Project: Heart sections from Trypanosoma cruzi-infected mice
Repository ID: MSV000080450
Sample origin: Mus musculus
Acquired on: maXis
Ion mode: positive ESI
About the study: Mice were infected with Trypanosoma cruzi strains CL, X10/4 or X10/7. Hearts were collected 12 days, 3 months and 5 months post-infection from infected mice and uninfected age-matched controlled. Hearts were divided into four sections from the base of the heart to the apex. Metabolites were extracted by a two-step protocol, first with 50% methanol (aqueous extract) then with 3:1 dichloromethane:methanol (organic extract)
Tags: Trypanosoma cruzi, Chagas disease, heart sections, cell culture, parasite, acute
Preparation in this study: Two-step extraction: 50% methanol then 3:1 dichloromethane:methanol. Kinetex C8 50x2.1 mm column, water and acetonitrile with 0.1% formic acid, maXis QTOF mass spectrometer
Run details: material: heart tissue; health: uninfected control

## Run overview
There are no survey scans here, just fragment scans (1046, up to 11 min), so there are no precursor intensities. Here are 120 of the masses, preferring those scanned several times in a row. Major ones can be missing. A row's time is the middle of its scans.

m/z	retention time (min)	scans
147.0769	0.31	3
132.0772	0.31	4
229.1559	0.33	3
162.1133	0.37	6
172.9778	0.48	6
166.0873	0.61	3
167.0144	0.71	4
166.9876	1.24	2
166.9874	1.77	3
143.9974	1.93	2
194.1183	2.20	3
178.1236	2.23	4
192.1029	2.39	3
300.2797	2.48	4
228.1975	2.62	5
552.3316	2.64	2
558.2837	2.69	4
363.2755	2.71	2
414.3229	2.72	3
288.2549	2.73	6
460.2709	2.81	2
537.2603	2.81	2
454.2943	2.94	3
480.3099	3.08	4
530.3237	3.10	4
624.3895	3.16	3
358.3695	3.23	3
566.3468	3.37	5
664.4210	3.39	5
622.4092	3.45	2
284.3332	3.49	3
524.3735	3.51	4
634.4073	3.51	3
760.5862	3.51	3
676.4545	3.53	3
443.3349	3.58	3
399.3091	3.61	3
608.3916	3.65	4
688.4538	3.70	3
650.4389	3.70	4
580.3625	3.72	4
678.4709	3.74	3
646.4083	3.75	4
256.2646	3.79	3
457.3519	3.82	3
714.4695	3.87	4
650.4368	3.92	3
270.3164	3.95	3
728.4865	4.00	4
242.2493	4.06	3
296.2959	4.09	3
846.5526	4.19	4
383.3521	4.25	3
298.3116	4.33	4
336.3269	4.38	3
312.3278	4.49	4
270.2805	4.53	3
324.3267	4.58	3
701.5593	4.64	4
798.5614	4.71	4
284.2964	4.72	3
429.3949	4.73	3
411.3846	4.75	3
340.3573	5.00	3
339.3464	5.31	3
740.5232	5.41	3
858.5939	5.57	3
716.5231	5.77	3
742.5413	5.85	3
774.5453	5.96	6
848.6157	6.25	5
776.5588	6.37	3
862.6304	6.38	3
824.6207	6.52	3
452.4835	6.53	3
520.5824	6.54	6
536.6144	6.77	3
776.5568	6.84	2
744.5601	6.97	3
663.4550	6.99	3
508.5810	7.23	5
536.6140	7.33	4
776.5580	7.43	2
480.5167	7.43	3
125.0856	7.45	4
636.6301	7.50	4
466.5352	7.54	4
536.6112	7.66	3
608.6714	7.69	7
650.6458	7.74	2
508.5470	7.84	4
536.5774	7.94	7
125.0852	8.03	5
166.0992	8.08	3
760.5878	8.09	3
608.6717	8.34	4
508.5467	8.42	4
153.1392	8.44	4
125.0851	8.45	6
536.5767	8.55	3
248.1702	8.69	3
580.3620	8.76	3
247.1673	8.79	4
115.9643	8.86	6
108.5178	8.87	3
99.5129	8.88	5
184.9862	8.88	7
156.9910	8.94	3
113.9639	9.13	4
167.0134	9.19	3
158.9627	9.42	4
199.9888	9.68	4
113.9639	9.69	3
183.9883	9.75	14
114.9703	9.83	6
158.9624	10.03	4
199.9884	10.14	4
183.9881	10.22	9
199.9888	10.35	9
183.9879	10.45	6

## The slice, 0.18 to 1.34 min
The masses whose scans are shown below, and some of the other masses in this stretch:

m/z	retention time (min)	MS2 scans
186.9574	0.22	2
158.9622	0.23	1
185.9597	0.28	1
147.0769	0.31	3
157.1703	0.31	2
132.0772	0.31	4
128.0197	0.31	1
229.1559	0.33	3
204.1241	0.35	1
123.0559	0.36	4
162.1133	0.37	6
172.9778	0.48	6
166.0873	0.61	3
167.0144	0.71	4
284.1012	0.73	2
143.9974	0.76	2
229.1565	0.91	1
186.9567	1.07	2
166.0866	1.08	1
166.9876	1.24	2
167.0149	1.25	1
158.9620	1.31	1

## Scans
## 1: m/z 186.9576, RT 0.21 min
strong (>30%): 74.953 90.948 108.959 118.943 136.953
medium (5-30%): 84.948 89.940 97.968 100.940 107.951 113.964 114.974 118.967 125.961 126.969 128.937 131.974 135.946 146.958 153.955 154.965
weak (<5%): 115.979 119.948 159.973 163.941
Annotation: Likely inorganic or metal-containing ion.

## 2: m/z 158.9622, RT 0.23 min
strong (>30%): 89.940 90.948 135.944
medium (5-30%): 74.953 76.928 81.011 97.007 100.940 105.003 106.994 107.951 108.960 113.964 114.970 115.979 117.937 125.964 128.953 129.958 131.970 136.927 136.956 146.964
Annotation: Likely salt cluster ion. This scan alone may not settle the call.

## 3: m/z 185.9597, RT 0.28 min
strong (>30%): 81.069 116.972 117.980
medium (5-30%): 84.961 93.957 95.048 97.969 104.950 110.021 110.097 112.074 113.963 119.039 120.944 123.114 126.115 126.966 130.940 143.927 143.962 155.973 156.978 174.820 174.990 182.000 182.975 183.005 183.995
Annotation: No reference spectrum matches. Formula: undetermined.

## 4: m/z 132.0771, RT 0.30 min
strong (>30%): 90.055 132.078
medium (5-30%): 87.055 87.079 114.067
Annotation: Tentatively Creatine, CN(CC(=O)O)C(=N)N (C4H9N3O2, [M+H]+). Likely class: Carboxylic acids and derivatives. This scan alone may not settle the call.
Candidates for C4H9N3O2 [M+H]+, with the chance of each:
- 69% Creatine, CN(CC(=O)O)C(=N)N
- 31% other
Peak formulas, by exact mass:
- 87.055: C3H7N2O+ loss of CH3NO
- 90.055: C3H8NO2+ loss of CH2N2
- 114.067: C4H8N3O+ loss of H2O
- 132.078: C4H10N3O2+ precursor

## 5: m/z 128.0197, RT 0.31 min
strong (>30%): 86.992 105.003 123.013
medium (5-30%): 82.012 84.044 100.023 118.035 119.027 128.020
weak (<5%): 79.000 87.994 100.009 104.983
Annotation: Probably not a sample metabolite as such: magnesium adduct ion, MgC3H6NO3+.

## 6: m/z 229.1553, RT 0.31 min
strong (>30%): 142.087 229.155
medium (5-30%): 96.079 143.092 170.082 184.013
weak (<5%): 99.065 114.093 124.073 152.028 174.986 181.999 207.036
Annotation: Tentatively Tmap, CC(C(=O)N1CCCC1C(=O)[O-])[N+](C)(C)C (C11H21N2O3, [M]+). This scan alone may not settle the call.
Candidates for C11H20N2O3 [M]+, with the chance of each:
- 62% Tmap, CC(C(=O)N1CCCC1C(=O)[O-])[N+](C)(C)C
- 38% other
Peak formulas, by exact mass:
- 114.093: C6H12NO+
- 142.087: C7H12NO2+ loss of C4H9NO
- 170.082: C8H12NO3+ loss of C3H9N
- 229.155: C11H21N2O3+ precursor

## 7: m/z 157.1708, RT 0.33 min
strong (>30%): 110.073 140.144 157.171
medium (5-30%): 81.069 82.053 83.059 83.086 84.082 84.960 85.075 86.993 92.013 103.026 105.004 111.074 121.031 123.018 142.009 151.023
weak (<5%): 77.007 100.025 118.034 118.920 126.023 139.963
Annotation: Tentative composition C9H21N2+. This scan alone may not settle the call.

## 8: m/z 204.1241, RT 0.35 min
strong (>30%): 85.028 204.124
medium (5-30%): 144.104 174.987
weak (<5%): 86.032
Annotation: The ion is C9H18NO4+. This scan alone may not settle the call.
Peak formulas, by exact mass:
- 85.028: C4H5O2+
- 204.124: C9H18NO4+ precursor

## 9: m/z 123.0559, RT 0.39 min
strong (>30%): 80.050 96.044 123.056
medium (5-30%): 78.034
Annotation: Likely Nicotinamide, NC(=O)c1cccnc1 (C6H6N2O, [M+H]+). Likely class: Pyridines and derivatives.
Candidates for C6H6N2O [M+H]+, with the chance of each:
- 90% Nicotinamide, NC(=O)c1cccnc1
- 10% other
Peak formulas, by exact mass:
- 78.034: C5H4N+ loss of CH3NO
- 80.050: C5H6N+ loss of HNCO
- 96.044: C5H6NO+ loss of HCN
- 123.056: C6H7N2O+ precursor

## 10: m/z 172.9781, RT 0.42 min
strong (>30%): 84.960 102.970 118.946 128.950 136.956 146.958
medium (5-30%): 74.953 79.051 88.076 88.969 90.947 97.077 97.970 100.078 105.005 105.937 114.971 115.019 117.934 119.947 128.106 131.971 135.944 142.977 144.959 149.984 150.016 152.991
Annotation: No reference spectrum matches. Formula: undetermined. Precursor loses 2 H2O to 136.956, 3 H2O to 118.946.

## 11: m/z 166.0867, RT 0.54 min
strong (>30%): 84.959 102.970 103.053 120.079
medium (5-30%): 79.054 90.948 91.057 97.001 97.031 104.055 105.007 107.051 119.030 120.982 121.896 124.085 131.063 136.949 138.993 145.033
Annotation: Tentative composition C9H12NO2+. This scan alone may not settle the call. Much of the strong signal is not assigned to this ion.

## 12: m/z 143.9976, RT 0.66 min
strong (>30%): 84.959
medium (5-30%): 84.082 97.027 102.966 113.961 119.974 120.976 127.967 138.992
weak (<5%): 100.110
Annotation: Likely inorganic or metal-containing ion. This scan alone may not settle the call.

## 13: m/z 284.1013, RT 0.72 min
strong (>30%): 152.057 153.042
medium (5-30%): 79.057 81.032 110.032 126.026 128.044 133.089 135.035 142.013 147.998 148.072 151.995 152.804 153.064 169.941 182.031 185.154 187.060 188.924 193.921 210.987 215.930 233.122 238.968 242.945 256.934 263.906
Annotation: Tentative composition C10H14N5O5+. Likely class: Purine nucleosides.
Candidates for C10H13N5O5 [M+H]+, with the chance of each:
- 26% Guanosine, Nc1nc2c(ncn2C2OC(CO)C(O)C2O)c(=O)[nH]1
- 74% other
Peak formulas, by exact mass:
- 128.044: C4H6N3O2+
- 148.072: C4H10N3O3+
- 152.057: C5H6N5O+
- 182.031: C5H4N5O3+

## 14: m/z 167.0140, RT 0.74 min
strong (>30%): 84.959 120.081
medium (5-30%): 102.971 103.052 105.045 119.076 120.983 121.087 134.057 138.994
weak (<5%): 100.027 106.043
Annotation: Probably not a sample metabolite as such: calcium adduct ion, CaC5H7N2O2+. This scan alone may not settle the call.

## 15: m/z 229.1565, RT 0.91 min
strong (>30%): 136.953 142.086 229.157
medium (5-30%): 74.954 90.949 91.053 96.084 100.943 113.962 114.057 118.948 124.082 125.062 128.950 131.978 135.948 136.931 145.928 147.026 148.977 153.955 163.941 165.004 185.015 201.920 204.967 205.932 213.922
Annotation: Tentative composition C11H21N2O3+. This scan alone may not settle the call. Much of the strong signal is not assigned to this ion.

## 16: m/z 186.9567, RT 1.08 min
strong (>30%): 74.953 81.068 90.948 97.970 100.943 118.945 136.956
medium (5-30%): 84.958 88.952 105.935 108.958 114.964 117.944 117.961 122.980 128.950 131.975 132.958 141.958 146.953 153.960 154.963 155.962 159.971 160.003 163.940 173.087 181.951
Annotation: Likely inorganic or metal-containing ion. This scan alone may not settle the call.

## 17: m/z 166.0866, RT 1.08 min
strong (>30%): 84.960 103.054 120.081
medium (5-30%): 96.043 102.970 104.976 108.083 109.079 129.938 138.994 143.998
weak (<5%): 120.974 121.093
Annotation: Tentative composition C9H12NO2+. This scan alone may not settle the call. Much of the strong signal is not assigned to this ion.

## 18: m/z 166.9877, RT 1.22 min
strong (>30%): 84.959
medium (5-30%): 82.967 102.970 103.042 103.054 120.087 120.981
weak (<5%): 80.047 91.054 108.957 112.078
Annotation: Likely inorganic or metal-containing ion.

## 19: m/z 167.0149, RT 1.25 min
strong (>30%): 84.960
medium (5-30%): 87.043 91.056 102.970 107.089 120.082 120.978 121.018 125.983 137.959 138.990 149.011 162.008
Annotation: Likely inorganic or metal-containing ion.

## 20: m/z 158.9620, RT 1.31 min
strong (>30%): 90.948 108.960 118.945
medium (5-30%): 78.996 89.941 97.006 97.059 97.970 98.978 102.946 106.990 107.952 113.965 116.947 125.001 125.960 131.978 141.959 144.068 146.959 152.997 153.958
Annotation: Likely salt cluster ion.

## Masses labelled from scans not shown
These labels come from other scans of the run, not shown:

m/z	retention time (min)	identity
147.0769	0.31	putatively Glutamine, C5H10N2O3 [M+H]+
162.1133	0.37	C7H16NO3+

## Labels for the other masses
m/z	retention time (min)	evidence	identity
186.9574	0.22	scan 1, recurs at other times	probably an inorganic or metal-containing ion (perhaps background, or a peak's tail)
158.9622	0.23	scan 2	probably a salt cluster ion
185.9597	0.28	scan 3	unassigned
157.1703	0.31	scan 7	tentatively C9H21N2+
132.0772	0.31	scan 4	tentatively Creatine, C4H9N3O2 [M+H]+
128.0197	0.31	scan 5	probably a magnesium adduct ion
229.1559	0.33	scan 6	tentatively Tmap, C11H21N2O3 [M]+
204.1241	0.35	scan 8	probably C9H18NO4+
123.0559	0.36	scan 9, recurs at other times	likely Nicotinamide, C6H6N2O [M+H]+ (perhaps background, or a peak's tail)
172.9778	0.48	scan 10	unassigned
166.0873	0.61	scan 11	tentatively C9H12NO2+ (the spectrum may be mixed)
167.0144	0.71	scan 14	probably a calcium adduct ion
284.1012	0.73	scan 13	tentatively C10H14N5O5+
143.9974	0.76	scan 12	probably an inorganic or metal-containing ion
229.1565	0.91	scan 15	tentatively C11H21N2O3+ (the spectrum may be mixed)
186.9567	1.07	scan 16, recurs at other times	probably an inorganic or metal-containing ion (perhaps background, or a peak's tail)
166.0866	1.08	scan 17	tentatively C9H12NO2+ (the spectrum may be mixed)
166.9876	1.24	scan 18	probably an inorganic or metal-containing ion
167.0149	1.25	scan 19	probably an inorganic or metal-containing ion
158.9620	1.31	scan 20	probably a salt cluster ion